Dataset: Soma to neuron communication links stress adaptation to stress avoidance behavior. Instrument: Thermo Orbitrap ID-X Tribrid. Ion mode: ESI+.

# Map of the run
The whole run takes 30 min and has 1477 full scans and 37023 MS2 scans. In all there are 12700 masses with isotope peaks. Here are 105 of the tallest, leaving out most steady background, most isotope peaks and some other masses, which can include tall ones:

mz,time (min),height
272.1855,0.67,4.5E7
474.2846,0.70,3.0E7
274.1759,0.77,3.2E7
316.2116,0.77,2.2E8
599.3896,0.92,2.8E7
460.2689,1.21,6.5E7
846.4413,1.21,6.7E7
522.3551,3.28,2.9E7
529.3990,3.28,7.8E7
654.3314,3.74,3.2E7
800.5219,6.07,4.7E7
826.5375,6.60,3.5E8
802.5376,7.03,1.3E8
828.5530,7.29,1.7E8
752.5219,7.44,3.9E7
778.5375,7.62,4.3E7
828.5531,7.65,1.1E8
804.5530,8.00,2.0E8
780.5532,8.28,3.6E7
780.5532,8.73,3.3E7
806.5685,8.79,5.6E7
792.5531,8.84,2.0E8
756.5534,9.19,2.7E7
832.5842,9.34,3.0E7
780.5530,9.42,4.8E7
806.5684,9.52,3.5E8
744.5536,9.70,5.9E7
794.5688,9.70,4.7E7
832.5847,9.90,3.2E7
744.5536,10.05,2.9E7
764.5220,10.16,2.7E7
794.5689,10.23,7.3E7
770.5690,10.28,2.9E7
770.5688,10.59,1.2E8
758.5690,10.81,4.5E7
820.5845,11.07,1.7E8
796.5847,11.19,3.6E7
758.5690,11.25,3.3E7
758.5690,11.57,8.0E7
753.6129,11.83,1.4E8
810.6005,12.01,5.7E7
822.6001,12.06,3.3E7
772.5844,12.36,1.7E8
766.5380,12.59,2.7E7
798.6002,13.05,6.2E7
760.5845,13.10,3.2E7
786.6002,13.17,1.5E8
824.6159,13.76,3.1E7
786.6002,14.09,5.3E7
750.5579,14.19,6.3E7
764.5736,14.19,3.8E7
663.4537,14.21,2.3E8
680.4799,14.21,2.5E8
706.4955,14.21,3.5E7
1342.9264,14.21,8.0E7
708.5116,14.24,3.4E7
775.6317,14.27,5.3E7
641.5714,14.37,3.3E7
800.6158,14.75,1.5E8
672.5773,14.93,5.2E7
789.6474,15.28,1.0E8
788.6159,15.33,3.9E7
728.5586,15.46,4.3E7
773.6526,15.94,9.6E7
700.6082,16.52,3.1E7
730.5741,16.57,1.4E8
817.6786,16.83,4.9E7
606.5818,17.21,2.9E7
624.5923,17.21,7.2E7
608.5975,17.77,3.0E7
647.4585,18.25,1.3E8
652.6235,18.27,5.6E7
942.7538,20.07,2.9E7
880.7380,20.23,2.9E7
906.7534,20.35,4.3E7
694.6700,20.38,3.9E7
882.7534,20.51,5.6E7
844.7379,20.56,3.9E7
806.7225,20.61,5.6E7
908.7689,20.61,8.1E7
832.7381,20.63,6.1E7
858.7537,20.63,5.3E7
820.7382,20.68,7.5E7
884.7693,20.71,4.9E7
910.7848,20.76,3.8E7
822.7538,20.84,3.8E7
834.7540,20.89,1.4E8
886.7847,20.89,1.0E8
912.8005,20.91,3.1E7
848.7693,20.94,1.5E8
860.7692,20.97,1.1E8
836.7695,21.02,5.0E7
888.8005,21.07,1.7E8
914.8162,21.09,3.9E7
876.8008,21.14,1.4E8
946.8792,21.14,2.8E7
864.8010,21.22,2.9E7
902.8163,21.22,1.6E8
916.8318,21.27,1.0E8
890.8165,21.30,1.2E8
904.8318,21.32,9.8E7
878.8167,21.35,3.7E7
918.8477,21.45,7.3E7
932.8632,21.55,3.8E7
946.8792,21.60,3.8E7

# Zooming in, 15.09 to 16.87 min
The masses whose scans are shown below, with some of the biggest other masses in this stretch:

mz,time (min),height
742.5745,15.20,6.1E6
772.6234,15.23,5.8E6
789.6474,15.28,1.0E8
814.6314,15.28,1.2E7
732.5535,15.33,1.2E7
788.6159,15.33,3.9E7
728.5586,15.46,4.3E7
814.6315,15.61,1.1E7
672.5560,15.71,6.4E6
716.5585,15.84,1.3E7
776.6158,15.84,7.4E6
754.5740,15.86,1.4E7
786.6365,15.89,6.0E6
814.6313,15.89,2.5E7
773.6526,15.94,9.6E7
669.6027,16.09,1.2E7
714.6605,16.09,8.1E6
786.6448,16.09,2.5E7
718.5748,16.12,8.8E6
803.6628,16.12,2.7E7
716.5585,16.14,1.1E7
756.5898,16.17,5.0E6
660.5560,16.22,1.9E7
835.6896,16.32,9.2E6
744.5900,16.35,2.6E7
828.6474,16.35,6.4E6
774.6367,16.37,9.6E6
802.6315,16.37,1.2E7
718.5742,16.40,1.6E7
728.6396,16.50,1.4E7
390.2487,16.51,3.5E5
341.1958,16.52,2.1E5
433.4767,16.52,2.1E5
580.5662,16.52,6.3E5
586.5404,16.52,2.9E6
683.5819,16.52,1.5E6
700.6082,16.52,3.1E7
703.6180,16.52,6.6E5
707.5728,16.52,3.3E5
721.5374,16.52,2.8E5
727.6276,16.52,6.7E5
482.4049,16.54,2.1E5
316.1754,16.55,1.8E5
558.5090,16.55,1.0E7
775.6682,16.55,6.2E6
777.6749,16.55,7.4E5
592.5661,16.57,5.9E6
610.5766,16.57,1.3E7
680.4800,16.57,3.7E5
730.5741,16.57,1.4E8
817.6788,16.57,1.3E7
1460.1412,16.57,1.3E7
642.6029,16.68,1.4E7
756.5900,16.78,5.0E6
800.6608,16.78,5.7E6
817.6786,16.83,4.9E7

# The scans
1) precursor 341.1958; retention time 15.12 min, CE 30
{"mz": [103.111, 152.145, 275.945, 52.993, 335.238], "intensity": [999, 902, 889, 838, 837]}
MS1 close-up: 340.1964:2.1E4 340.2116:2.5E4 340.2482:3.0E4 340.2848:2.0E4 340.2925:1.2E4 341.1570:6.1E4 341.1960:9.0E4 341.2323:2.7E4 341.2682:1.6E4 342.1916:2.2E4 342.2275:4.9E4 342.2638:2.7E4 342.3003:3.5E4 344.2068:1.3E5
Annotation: Ion formula probably C18H29O6+. This ion alone may not settle the call. Some main peaks are unassigned, so the spectrum may be mixed. The spectrum may be mixed.

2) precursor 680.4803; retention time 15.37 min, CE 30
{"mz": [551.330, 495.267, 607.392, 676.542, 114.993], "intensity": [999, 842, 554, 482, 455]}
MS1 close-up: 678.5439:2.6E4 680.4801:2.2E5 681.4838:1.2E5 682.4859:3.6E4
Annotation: Ion formula probably C42H67NO4P+.

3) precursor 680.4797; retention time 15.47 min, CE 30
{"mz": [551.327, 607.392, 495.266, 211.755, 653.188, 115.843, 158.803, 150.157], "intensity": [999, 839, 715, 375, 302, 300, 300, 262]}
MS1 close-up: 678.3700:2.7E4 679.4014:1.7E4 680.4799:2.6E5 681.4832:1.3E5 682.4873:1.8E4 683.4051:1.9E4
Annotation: Ion formula probably C42H67NO4P+. A better scan would help confirm this.

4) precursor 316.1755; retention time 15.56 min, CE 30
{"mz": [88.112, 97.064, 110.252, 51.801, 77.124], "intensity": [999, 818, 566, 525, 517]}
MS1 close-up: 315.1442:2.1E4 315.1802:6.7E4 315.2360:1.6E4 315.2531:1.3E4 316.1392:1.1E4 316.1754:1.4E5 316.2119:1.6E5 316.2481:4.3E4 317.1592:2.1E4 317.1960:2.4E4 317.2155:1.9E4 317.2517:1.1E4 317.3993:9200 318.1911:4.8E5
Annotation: Ion formula probably C15H26NO6+. A better scan would help confirm this. Estimated probability 0.88. The spectrum may be mixed.
Peak formulas, by exact mass: m/z 88.112 C5H14N+ | m/z 97.064 C6H9O+

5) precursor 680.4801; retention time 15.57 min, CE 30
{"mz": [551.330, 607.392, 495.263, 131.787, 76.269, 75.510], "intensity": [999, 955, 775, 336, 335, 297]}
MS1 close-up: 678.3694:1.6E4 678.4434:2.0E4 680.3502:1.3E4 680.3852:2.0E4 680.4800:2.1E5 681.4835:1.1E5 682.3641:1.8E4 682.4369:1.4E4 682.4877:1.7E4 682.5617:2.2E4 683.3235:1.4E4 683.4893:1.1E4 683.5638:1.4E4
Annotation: Ion formula probably C42H67NO4P+. A better scan would help confirm this.

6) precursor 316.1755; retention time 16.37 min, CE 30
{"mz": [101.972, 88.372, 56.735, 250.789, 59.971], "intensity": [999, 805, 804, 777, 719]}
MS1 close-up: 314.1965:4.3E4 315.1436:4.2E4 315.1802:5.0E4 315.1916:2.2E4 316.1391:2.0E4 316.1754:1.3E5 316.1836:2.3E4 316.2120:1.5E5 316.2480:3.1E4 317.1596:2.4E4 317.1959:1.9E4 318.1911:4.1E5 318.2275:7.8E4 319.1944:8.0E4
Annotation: Ion formula probably C15H26NO6+. A better scan would help confirm this. Some main peaks are unassigned, so the spectrum may be mixed. The spectrum may be mixed.

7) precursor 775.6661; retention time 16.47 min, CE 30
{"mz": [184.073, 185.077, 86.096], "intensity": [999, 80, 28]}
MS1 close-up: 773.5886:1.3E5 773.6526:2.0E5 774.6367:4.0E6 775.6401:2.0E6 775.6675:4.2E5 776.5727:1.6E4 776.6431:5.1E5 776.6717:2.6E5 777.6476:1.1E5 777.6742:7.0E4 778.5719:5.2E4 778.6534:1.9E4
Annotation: C44H92N2O6P+; most likely C44H91N2O6P as [M+H]+. No structure assigned. Estimated probability 0.99.
Peak formulas, by exact mass: m/z 184.073 C5H15NO4P+

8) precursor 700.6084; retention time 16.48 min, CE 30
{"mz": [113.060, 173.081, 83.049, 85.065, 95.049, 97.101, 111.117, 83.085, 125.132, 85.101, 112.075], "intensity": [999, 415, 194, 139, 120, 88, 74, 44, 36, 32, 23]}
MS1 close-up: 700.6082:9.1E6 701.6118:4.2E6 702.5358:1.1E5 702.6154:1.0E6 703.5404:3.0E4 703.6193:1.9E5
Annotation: The ion is C41H82NO7+. Estimated probability 0.95.
Peak formulas, by exact mass: m/z 83.049 C5H7O+ | m/z 83.085 C6H11+ | m/z 85.065 C5H9O+ | m/z 95.049 C6H7O+ | m/z 97.101 C7H13+ | m/z 111.117 C8H15+ | m/z 113.060 C6H9O2+ | m/z 173.081 C8H13O4+

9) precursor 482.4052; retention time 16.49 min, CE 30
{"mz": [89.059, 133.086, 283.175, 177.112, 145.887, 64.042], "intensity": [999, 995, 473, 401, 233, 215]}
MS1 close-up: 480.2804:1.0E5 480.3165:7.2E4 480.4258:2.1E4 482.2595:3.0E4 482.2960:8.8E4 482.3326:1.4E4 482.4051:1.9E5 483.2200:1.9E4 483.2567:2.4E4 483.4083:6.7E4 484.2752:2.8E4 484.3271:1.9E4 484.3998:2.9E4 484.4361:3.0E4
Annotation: C25H56NO7+; most likely C25H52O7 as [M+NH4]+. No structure assigned. Estimated probability 0.92. Likely class: Organooxygen compounds.
Ranked candidates for C25H52O7 [M+NH4]+: CCCCCCCCCCCCCOCCOCCOCCOCCOCCOCCO, p=0.28 | CCCCCCCCCCCC(C)OCCOCCOCCOCCOCCOCCO (in silico), p=0.06 | other, p=0.66
Peak formulas, by exact mass: m/z 283.175 C12H27O7+ (loss of C13H29N)

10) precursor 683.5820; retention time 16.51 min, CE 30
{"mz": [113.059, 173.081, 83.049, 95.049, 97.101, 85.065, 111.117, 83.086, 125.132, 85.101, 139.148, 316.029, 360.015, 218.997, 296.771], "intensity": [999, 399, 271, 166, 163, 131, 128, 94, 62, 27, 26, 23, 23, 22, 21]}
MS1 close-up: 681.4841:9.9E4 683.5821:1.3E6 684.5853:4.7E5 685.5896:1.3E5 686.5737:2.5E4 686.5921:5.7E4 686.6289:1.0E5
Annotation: Comes out with scan 8, and the two masses fit one molecule, C41H78O7, as [M+NH4]+ there and [M+H]+ here. The ion is then C41H79O7+.
Peak formulas, by exact mass: m/z 83.049 C5H7O+ | m/z 83.086 C6H11+ | m/z 85.065 C5H9O+ | m/z 95.049 C6H7O+ | m/z 97.101 C7H13+ | m/z 111.117 C8H15+ | m/z 113.059 C6H9O2+ | m/z 125.132 C9H17+ | m/z 173.081 C8H13O4+

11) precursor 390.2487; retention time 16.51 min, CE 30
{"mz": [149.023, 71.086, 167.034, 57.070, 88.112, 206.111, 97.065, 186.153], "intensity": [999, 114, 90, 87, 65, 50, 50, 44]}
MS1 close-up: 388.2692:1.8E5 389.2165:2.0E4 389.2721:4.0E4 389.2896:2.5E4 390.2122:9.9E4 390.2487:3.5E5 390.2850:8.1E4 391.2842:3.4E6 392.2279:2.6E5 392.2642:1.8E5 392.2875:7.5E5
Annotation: Small ions: 88.112 C5H14N+, 71.086 C5H11+, 57.070 C4H9+.

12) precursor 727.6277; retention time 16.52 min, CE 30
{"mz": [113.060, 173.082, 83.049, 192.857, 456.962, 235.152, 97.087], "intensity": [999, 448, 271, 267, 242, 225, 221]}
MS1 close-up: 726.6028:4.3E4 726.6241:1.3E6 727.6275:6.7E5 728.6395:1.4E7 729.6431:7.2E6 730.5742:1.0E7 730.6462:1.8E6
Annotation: Small ions: 173.082 C9H9N4+, 113.060 C6H9O2+, 83.049 C5H7O+.

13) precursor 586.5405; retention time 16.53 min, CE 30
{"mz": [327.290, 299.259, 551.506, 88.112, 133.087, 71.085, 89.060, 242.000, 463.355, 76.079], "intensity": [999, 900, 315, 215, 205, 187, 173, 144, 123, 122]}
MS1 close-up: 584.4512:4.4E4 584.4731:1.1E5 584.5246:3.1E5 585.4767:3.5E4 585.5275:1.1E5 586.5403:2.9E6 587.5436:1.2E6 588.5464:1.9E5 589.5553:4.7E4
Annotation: The ion is C35H72NO5+.

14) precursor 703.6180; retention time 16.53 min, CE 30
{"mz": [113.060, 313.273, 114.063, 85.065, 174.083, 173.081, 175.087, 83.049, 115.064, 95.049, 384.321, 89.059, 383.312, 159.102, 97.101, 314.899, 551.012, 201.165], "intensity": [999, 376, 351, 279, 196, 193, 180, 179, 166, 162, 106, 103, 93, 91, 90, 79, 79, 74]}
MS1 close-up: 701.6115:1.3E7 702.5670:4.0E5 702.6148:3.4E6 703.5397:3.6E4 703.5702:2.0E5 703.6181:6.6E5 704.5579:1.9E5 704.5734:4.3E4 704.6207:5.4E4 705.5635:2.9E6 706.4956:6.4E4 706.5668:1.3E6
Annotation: Small ions: 159.102 C8H15O3+, 113.060 C6H9O2+, 97.101 C7H13+, 95.049 C6H7O+, 89.059 C4H9O2+, 85.065 C5H9O+, 83.049 C5H7O+.

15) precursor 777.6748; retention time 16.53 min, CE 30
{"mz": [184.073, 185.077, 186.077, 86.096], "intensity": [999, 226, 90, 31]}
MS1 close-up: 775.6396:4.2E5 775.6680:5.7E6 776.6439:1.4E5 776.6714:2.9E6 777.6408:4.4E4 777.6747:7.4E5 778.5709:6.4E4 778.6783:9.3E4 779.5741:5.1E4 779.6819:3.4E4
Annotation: [M+H]+ of SM 39:0;O2, C44H91N2O6P. What was isolated is the M+2 isotope of that ion. Estimated probability 0.92.

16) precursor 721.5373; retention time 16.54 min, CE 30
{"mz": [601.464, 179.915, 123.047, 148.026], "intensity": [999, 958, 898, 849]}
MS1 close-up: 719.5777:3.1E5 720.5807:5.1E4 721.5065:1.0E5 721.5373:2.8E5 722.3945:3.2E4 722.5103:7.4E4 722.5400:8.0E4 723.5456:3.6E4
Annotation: Elutes with scan 8, and the two masses fit one molecule, C41H78O7, as [M+NH4]+ there and [M+K]+ here. So this ion is probably C41H78KO7+.

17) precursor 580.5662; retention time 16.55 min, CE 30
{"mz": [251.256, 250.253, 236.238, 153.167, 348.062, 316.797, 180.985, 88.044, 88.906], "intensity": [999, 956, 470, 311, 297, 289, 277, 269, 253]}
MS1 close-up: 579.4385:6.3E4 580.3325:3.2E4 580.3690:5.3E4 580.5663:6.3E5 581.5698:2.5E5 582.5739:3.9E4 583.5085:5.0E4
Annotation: Ion formula probably C37H74NO3+. Some main peaks are unassigned, so the spectrum may be mixed.

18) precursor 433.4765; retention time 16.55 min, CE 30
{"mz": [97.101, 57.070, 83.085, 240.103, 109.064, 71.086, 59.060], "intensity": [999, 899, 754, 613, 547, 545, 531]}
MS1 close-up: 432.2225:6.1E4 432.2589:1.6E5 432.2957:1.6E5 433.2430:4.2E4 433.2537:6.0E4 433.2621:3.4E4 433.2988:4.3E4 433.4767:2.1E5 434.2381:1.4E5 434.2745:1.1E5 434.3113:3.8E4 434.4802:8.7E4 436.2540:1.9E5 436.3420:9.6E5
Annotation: Ion formula probably C31H61+. A better scan would help confirm this. Estimated probability 0.70. The spectrum may be mixed.
Peak formulas, by exact mass: m/z 57.070 C4H9+ | m/z 71.086 C5H11+ | m/z 83.085 C6H11+ | m/z 97.101 C7H13+

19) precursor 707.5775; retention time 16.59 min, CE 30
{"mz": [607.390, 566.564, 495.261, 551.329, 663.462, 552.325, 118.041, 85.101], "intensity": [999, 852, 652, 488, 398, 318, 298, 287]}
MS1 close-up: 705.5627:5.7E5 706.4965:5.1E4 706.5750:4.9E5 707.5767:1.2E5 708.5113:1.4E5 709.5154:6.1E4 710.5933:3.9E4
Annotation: Ion formula probably C39H81NO7P+. What was isolated is the M+1 isotope of that ion.

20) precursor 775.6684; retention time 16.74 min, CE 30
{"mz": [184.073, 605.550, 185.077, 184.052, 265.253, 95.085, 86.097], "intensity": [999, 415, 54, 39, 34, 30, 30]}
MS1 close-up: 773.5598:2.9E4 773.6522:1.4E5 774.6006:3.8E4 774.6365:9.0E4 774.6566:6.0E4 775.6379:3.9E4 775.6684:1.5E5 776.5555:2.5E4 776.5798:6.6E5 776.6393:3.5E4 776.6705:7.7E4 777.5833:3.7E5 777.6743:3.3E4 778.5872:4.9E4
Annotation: Lipid: SM 39:0;O2 (C44H91N2O6P, [M+H]+).
Peak formulas, by exact mass: m/z 184.073 C5H15NO4P+

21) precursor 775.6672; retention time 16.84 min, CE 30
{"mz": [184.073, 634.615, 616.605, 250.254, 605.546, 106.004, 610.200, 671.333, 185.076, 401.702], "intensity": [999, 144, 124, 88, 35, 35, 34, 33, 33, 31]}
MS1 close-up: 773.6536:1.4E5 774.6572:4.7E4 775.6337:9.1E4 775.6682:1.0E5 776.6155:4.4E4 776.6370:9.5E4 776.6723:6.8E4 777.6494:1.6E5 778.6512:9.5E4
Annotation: SM 39:0;O2, C44H91N2O6P, [M+H]+; sphingomyelin by its class-specific fragments.
Peak formulas, by exact mass: m/z 184.073 C5H15NO4P+

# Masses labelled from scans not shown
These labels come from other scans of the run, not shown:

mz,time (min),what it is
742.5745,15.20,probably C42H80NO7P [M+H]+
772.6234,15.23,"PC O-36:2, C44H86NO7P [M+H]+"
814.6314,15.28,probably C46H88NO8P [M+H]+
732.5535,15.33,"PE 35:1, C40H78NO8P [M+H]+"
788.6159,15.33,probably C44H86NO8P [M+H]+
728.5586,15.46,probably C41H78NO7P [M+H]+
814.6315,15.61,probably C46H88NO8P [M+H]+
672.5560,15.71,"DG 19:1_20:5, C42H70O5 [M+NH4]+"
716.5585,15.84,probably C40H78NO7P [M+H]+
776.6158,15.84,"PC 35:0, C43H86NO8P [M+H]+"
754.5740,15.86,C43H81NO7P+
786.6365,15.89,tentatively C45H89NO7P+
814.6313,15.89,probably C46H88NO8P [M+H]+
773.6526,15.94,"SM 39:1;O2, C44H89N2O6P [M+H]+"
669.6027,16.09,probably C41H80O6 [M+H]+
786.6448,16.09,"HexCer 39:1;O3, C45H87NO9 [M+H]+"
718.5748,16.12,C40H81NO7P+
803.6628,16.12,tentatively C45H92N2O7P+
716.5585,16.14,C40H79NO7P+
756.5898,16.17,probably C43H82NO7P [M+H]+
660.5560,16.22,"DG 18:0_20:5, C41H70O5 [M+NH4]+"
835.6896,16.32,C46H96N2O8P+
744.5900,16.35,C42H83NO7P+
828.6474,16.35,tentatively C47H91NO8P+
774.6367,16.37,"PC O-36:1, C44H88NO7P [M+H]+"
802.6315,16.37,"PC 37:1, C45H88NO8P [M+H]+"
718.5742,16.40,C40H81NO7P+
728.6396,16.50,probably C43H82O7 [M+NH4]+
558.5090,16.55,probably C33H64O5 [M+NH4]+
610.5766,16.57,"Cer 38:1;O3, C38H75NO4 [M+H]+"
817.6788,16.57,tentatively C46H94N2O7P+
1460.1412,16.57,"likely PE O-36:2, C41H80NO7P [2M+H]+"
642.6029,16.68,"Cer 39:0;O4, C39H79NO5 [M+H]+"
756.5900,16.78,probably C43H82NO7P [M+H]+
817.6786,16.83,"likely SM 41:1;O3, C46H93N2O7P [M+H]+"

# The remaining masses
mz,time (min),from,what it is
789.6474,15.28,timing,probably [M+NH4]+ of the molecule that gives 772.6234 (PC O-36:2)
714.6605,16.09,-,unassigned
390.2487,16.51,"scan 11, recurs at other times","unassigned (perhaps background, or a peak's tail)"
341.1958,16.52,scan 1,tentatively C18H29O6+ (the spectrum may be mixed)
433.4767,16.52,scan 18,tentatively C31H61+ (the spectrum may be mixed)
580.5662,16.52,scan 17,tentatively C37H74NO3+ (the spectrum may be mixed)
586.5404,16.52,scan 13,probably C35H72NO5+
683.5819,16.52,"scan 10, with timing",probably [M+H]+ of the molecule that gives 700.6082 (C41H78O7)
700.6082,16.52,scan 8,"C41H82NO7+, which with 683.5819 and 721.5374 fits [M+NH4]+ of C41H78O7"
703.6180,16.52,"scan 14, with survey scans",probably an isotope peak of 700.6082
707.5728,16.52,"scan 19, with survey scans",probably an isotope peak of 705.5636
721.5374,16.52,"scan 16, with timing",probably [M+K]+ of the molecule that gives 700.6082 (C41H78O7)
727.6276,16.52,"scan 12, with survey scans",probably an isotope peak of 726.6240
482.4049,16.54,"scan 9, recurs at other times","probably C25H52O7 [M+NH4]+ (perhaps background, or a peak's tail)"
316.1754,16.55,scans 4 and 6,tentatively C15H26NO6+ (the spectrum may be mixed)
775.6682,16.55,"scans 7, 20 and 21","SM 39:0;O2, C44H91N2O6P [M+H]+"
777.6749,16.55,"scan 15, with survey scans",probably an isotope peak of 775.6682
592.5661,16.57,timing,probably [M+H-H2O]+ of the molecule that gives 610.5766 (Cer 38:1;O3)
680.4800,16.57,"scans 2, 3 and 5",tentatively C42H67NO4P+
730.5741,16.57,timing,probably [M+H]+ of the molecule that gives 1460.1412 (likely PE O-36:2)
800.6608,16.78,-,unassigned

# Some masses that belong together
- At 15.23 min, 2 masses probably come from one molecule, PC O-36:2 (C44H86NO7P): 772.6234 [M+H]+ and 789.6474 [M+NH4]+.
- At 16.52 min, 3 masses probably come from one molecule, C41H78O7: 700.6082 [M+NH4]+, 683.5819 [M+H]+ and 721.5374 [M+K]+.
- At 16.57 min, 2 masses probably come from one molecule, Cer 38:1;O3 (C38H75NO4): 610.5766 [M+H]+ and 592.5661 [M+H-H2O]+.
- At 16.57 min, 2 masses probably come from one molecule, likely PE O-36:2 (C41H80NO7P): 1460.1412 [2M+H]+ and 730.5741 [M+H]+.